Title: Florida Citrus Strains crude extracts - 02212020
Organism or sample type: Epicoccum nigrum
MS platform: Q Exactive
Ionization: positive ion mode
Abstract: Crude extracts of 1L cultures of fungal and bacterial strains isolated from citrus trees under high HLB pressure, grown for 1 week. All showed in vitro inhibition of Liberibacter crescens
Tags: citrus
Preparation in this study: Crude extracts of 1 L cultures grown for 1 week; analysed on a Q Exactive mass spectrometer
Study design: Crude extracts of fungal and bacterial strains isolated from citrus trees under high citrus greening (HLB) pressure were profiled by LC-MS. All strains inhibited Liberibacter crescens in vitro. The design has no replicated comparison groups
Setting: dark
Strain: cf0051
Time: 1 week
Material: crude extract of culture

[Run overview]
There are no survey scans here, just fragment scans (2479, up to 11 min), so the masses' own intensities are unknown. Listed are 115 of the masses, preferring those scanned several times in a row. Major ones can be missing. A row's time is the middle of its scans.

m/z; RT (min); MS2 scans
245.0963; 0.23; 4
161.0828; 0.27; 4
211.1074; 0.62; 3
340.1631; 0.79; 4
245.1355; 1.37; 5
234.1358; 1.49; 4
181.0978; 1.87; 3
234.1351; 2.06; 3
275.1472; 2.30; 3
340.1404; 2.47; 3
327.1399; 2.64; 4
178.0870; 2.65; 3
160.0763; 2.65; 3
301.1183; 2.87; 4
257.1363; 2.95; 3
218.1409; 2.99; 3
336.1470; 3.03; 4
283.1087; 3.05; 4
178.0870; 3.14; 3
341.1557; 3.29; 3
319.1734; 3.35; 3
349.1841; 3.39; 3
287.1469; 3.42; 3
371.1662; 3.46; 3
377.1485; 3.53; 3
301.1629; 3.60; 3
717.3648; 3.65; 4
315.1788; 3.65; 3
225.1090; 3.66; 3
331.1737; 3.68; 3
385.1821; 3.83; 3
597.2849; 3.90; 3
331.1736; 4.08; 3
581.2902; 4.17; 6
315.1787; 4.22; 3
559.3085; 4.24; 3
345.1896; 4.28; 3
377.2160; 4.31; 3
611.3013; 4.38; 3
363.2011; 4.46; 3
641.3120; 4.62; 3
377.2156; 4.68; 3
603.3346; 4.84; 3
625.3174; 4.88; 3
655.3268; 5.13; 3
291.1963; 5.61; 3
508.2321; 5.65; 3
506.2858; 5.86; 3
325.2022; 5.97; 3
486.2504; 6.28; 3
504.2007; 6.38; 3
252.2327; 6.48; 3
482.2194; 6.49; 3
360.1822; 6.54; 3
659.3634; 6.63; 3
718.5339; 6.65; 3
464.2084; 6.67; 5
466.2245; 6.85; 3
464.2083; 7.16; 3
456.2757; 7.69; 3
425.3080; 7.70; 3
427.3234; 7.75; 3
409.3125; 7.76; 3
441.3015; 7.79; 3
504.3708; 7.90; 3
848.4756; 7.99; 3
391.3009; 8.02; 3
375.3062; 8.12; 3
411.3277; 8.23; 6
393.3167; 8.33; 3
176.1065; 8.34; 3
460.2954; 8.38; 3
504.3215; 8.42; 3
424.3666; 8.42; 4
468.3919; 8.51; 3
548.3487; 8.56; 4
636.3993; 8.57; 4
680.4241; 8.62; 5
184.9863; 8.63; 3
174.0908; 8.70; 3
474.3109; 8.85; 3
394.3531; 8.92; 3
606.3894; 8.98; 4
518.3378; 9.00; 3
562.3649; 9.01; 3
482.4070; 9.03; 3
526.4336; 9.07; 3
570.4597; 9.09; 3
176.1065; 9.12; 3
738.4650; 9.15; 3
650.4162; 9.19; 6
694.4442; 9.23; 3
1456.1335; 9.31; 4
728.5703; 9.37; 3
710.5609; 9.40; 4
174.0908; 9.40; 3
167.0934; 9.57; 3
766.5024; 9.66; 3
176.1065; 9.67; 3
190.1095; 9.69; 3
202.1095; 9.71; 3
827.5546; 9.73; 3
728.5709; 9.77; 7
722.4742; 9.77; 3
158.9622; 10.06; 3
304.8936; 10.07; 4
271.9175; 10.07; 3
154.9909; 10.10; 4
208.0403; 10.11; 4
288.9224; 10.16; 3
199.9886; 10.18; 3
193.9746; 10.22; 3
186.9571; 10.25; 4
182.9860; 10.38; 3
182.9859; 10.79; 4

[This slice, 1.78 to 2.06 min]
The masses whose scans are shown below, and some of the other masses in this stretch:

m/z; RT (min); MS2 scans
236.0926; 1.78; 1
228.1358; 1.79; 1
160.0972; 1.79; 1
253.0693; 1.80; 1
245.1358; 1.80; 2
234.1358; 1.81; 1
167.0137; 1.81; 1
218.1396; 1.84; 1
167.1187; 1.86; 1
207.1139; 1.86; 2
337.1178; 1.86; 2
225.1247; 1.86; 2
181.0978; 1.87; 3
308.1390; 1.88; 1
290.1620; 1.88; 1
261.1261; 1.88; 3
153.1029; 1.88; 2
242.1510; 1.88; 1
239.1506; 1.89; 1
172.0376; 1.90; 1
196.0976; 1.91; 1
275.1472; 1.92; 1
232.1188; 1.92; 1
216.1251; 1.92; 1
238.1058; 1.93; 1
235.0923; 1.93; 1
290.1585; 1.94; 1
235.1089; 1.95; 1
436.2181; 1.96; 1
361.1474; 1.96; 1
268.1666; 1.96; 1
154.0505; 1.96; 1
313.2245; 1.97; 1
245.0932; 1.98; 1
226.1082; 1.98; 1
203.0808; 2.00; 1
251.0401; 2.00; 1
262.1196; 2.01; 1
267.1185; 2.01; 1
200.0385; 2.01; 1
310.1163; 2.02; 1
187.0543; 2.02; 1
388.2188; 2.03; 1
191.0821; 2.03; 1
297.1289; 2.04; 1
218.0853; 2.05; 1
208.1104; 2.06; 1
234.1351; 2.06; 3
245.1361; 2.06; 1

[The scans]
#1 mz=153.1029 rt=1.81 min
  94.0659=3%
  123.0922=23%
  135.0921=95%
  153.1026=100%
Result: Ion formula C8H13N2O+; adduct and structure open.
Assigned peaks:
  123.0922 C7H11N2+ (CH2O lost)
  135.0921 C8H11N2+ (H2O lost)
  153.1026 precursor

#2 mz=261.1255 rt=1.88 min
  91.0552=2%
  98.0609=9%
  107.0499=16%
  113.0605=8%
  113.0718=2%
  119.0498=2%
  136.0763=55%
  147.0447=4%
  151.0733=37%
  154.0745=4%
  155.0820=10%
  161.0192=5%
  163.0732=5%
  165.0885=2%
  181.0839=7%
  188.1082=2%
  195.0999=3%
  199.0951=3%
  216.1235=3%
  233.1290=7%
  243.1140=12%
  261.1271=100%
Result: Low-mass fragments fit 155.0820 C7H11N2O2+, 136.0763 C8H10NO+, 113.0605 C6H9O2+, 107.0499 C7H7O+, 98.0609 C5H8NO+. Often a marker: 136.0763 (tyrosine immonium); isomers are possible.

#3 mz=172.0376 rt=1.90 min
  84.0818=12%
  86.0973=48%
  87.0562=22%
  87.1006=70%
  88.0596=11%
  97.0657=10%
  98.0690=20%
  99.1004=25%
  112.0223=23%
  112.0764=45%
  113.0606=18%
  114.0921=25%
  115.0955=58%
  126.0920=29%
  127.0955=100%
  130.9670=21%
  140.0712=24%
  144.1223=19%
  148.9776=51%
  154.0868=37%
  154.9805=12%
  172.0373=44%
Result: Best ion formula, uncertain: C8H7NNaO2+. This ion alone may not settle the call. Some main peaks are unassigned, so the spectrum may be mixed.

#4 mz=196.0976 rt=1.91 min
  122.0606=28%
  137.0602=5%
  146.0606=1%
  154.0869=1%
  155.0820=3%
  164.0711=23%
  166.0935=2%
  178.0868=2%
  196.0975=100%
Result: Ion C10H14NO3+, likely [M+H]+ of C10H13NO3; structure open.
Assigned peaks:
  122.0606 C7H8NO+ (C3H6O2 lost)
  137.0602 C8H9O2+ (C2H5NO lost)
  164.0711 C9H10NO2+ (CH4O lost)
  178.0868 C10H12NO2+ (H2O lost)
  196.0975 precursor
Ranked candidates for C10H13NO3 [M+H]+:
  methyl 3-(3-amino-4-hydroxyphenyl)propanoate, COC(=O)CCc1ccc(O)c(N)c1 0.06
  Venezueline G, COCc1ccc(O)c(NC(C)=O)c1 0.04
  something else 0.90

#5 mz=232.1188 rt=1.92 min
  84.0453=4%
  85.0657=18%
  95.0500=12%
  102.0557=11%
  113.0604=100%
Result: Ion C10H18NO5+, likely [M+H]+ of C10H17NO5; structure open.
Assigned peaks:
  85.0657 C5H9O+
  95.0500 C6H7O+
  102.0557 C4H8NO2+
  113.0604 C6H9O2+

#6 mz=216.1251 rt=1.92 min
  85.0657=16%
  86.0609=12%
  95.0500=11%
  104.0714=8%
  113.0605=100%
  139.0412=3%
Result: Ion C10H18NO4+, likely [M+H]+ of C10H17NO4; structure open. Class: Carboxylic acids and derivatives.
Assigned peaks:
  85.0657 C5H9O+
  86.0609 C4H8NO+
  95.0500 C6H7O+
  104.0714 C4H10NO2+
  113.0605 C6H9O2+
Ranked candidates for C10H17NO4 [M+H]+:
  Fuscoatramide, CC(=CC(=O)NCCCC(=O)O)CCO 0.48
  CC(=O)CCCC(=O)NCCCC(=O)O (in silico) 0.04
  something else 0.48

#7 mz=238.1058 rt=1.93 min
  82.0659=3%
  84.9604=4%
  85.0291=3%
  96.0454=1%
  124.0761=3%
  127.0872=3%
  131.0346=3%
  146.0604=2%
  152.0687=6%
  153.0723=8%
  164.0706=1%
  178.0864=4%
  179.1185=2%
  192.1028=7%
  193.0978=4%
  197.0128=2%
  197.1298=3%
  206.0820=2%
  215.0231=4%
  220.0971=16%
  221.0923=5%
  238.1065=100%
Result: Ion formula C10H17NNaO4+; adduct and structure open. This ion alone may not settle the call.

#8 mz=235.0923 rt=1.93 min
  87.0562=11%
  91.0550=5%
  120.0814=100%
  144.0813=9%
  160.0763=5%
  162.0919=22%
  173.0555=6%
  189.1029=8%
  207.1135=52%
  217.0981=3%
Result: Low-mass fragments fit 144.0813 C10H10N+, 120.0814 C8H10N+, 87.0562 C3H7N2O+. Often a marker: 120.0814 (phenylalanine immonium); isomers are possible.

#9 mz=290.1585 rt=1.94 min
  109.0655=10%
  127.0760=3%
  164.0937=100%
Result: Low-mass fragments fit 164.0937 C7H10N5+, 109.0655 C7H9O+.

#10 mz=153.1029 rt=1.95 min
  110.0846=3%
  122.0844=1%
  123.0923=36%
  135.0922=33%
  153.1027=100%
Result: Ion C8H13N2O+, likely [M+H]+ of C8H12N2O; structure open.
Assigned peaks:
  123.0923 C7H11N2+ (CH2O lost)
  135.0922 C8H11N2+ (H2O lost)
  153.1027 precursor

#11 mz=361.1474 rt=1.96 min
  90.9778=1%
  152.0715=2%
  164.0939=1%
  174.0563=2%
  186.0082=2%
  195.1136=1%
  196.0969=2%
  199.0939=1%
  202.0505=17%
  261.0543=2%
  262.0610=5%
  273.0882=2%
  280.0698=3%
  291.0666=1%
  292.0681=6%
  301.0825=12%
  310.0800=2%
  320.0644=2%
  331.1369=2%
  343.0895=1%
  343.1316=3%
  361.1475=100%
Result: Losses from the precursor: CH2O to 331.1369. Low-mass fragments fit 164.0939 C7H10N5+, 152.0715 C8H10NO2+.

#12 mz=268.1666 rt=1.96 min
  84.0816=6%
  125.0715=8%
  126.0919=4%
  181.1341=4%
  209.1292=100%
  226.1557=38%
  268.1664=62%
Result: Ion formula C13H22N3O3+; adduct and structure open. Class: Carboxylic acids and derivatives.
Assigned peaks:
  84.0816 C5H10N+
  125.0715 C6H9N2O+
  126.0919 C7H12NO+
  209.1292 C11H17N2O2+ (C2H5NO lost)
  226.1557 C11H20N3O2+ (C2H2O lost)
  268.1664 precursor

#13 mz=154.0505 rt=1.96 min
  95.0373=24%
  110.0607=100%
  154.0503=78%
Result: Ion formula C7H8NO3+; adduct and structure open.
Assigned peaks:
  95.0373 C5H5NO+•
  110.0607 C6H8NO+ (CO2 lost)
  154.0503 precursor

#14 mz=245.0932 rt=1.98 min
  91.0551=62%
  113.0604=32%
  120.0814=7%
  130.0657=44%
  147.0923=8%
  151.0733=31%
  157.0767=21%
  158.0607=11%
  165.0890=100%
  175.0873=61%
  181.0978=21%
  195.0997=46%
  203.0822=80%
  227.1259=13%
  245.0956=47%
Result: Ion formula C13H13N2O3+; adduct and structure open. This ion alone may not settle the call.
Assigned peaks:
  91.0551 C7H7+
  113.0604 C6H9O2+
  120.0814 C8H10N+
  130.0657 C9H8N+
  147.0923 C9H11N2+ (C4H2O3 lost)
  157.0767 C10H9N2+ (C3H4O3 lost)
  158.0607 C10H8NO+ (C3H5NO2 lost)
  175.0873 C10H11N2O+ (C3H2O2 lost)
  203.0822 C11H11N2O2+ (C2H2O lost)
  245.0956 precursor

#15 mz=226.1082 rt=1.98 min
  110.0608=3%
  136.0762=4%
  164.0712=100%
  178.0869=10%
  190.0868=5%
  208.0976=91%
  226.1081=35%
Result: Ion C11H16NO4+, likely [M+H]+ of C11H15NO4; structure open.
Assigned peaks:
  164.0712 C9H10NO2+ (C2H6O2 lost)
  178.0869 C10H12NO2+ (CH4O2 lost)
  190.0868 C11H12NO2+ (2 H2O lost)
  208.0976 C11H14NO3+ (H2O lost)
  226.1081 precursor

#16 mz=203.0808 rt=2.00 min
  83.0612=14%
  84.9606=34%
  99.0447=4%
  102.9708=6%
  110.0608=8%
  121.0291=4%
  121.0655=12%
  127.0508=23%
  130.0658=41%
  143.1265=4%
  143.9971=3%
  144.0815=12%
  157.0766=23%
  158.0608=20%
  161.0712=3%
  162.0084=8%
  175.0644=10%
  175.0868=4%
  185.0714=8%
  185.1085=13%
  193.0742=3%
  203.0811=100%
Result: Losses from the precursor: H2O to 185.0714, CO to 175.0868. Low-mass fragments fit 157.0766 C10H9N2+, 144.0815 C10H10N+, 130.0658 C9H8N+, 127.0508 C5H7N2O2+, 121.0655 C8H9O+, 110.0608 C6H8NO+, 99.0447 C5H7O2+, 83.0612 C4H7N2+. Often a marker: 130.0658 (indole methylene); isomers are possible.

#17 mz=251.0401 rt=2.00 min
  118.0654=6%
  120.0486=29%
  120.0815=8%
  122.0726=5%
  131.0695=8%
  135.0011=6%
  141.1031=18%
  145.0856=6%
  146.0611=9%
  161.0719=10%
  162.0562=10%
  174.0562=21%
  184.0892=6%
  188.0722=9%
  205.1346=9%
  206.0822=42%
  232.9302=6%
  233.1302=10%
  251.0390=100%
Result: Not annotated.

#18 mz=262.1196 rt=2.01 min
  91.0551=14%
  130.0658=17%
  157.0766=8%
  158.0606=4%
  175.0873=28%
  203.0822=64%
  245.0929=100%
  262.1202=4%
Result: Ion formula C13H16N3O3+; adduct and structure open.
Assigned peaks:
  91.0551 C7H7+
  130.0658 C9H8N+
  157.0766 C10H9N2+
  175.0873 C10H11N2O+ (C3H5NO2 lost)
  203.0822 C11H11N2O2+ (C2H5NO lost)
  245.0929 C13H13N2O3+ (NH3 lost)
  262.1202 precursor

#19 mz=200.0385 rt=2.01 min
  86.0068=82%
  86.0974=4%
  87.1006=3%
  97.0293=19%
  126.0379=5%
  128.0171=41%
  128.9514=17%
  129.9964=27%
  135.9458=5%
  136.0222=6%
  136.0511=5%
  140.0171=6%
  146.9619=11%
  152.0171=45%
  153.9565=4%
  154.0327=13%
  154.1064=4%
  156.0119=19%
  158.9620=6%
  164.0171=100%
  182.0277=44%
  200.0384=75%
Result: Ion formula C8H10NO3S+; adduct and structure open.
Assigned peaks:
  86.0068 C3H4NS+
  97.0293 C5H5O2+
  126.0379 C6H8NS+ (C2H2O3 lost)
  128.0171 C5H6NOS+ (C3H4O2 lost)
  129.9964 C4H4NO2S+ (C4H6O lost)
  136.0222 C7H6NS+ (CH2O2 + H2O lost)
  140.0171 C6H6NOS+ (C2H4O2 lost)
  152.0171 C7H6NOS+ (CH4O2 lost)
  154.0327 C7H8NOS+ (CH2O2 lost)
  156.0119 C6H6NO2S+ (C2H4O lost)
  164.0171 C8H6NOS+ (2 H2O lost)
  182.0277 C8H8NO2S+ (H2O lost)
  200.0384 precursor

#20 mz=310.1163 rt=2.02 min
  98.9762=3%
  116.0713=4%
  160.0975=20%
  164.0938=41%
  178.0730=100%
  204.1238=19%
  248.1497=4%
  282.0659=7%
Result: Ion C12H16N5O5+, likely [M+H]+ of C12H15N5O5; structure open.
Assigned peaks:
  164.0938 C7H10N5+
  178.0730 C7H8N5O+
Ranked candidates for C12H15N5O5 [M+H]+:
  sangivamycin, NC(=O)c1cn(C2OC(CO)C(O)C2O)c2ncnc(N)c12 0.16
  CC(=O)Nc1ncnc2c1ncn2C1OC(CO)C(O)C1O 0.05
  something else 0.79

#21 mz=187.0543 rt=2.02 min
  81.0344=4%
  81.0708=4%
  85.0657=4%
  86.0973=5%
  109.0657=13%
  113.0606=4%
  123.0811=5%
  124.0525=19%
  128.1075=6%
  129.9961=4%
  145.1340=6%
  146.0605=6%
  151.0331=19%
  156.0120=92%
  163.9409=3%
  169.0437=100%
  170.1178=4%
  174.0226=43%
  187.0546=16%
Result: Ion C7H11N2O2S+, likely [M+H]+ of C7H10N2O2S; structure open. Class: Azoles.
Assigned peaks:
  81.0708 C6H9+
  109.0657 C7H9O+ (H2N2OS lost)
  124.0525 C7H8O2+•
  129.9961 C4H4NO2S+ (C3H7N lost)
  151.0331 C7H7N2S+ (2 H2O lost)
  156.0120 C6H6NO2S+ (CH5N lost)
  169.0437 C7H9N2OS+ (H2O lost)
  187.0546 precursor
Ranked candidates for C7H10N2O2S [M+H]+:
  2-(1-hydroxyethyl)-N-methyl-1,3-thiazole-4-carboxamide, CNC(=O)c1csc(C(C)O)n1 0.47
  something else 0.53

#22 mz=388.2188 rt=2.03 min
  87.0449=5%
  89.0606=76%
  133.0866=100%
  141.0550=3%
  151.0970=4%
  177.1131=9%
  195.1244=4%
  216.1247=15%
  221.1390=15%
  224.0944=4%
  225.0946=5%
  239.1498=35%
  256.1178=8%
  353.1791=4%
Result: Ion C15H34NO10+, likely [M+NH4]+ of C15H30O10; structure open. Class: Organooxygen compounds.
Assigned peaks:
  87.0449 C4H7O2+
  89.0606 C4H9O2+
  133.0866 C6H13O3+
  177.1131 C8H17O4+
  221.1390 C10H21O5+
  239.1498 C10H23O6+
Ranked candidates for C15H30O10 [M+NH4]+:
  OCCOCCOCCOCCOCCOC1OCC(O)C(O)C1O (in silico) 0.16
  OCCOCCOCCOCCOCCOC1OC(CO)C(O)C1O (in silico) 0.03
  something else 0.81

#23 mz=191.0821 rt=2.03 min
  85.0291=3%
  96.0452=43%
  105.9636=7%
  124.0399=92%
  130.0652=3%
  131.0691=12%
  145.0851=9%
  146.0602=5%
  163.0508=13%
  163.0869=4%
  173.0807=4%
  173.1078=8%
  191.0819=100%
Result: Ion C10H11N2O2+, likely [M+H]+ of C10H10N2O2; structure open.
Assigned peaks:
  96.0452 C5H6NO+ (C5H5NO lost)
  124.0399 C6H6NO2+ (C4H5N lost)
  146.0602 C9H8NO+ (CH3NO lost)
  163.0508 C8H7N2O2+ (C2H4 lost)
  163.0869 C9H11N2O+ (CO lost)
  191.0819 precursor

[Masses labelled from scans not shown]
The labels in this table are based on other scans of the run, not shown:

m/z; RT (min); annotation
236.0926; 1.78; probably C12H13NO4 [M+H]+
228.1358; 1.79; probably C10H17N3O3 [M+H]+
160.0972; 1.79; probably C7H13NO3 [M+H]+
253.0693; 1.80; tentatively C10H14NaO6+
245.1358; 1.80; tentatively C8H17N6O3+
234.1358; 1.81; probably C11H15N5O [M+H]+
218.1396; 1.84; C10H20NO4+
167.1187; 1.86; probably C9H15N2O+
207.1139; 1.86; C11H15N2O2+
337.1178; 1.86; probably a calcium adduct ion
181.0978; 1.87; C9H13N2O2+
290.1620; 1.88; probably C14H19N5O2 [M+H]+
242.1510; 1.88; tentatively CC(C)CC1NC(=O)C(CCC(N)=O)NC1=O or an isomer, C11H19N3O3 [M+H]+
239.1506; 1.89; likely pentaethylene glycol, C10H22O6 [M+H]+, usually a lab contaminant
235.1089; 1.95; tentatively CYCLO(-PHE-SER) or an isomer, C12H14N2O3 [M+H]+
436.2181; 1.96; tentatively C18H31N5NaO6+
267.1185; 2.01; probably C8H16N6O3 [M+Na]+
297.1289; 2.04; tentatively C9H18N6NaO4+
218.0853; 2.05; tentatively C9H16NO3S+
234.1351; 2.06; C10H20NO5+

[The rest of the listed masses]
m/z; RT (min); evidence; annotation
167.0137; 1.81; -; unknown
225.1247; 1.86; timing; probably [M+H-NH3]+ of the molecule that gives 242.1510 (tentatively CC(C)CC1NC(=O)C(CCC(N)=O)NC1=O or an isomer)
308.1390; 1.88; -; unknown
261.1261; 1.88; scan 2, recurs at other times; unknown (perhaps background, or a peak's tail)
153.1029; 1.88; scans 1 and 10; probably C8H12N2O [M+H]+
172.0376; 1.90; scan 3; tentatively C8H7NNaO2+ (the spectrum may be mixed)
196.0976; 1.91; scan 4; probably C10H13NO3 [M+H]+
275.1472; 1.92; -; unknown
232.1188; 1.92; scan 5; probably C10H17NO5 [M+H]+
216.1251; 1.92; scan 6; probably C10H17NO4 [M+H]+
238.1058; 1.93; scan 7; probably C10H17NNaO4+
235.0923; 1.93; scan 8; unknown
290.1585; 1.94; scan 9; unknown
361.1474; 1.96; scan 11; unknown
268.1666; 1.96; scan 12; C13H22N3O3+
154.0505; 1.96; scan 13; C7H8NO3+
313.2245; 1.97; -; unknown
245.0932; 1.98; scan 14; probably C13H13N2O3+
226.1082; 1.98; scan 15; probably C11H15NO4 [M+H]+
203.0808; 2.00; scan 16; unknown
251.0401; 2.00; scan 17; unknown
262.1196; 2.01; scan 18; C13H16N3O3+
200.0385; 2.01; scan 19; C8H10NO3S+
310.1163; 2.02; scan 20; probably C12H15N5O5 [M+H]+
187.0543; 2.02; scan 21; probably C7H10N2O2S [M+H]+
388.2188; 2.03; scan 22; probably C15H30O10 [M+NH4]+
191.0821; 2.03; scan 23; probably C10H10N2O2 [M+H]+
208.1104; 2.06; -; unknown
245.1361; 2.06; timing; probably [M+H]+ of the molecule that gives 267.1185 (C8H16N6O3)

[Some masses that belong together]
- At 1.88 min, 2 masses probably come from one molecule, tentatively CC(C)CC1NC(=O)C(CCC(N)=O)NC1=O or an isomer (C11H19N3O3): 242.1510 [M+H]+ and 225.1247 [M+H-NH3]+.
- At 2.01 min, 2 masses probably come from one molecule, C8H16N6O3: 267.1185 [M+Na]+ and 245.1361 [M+H]+.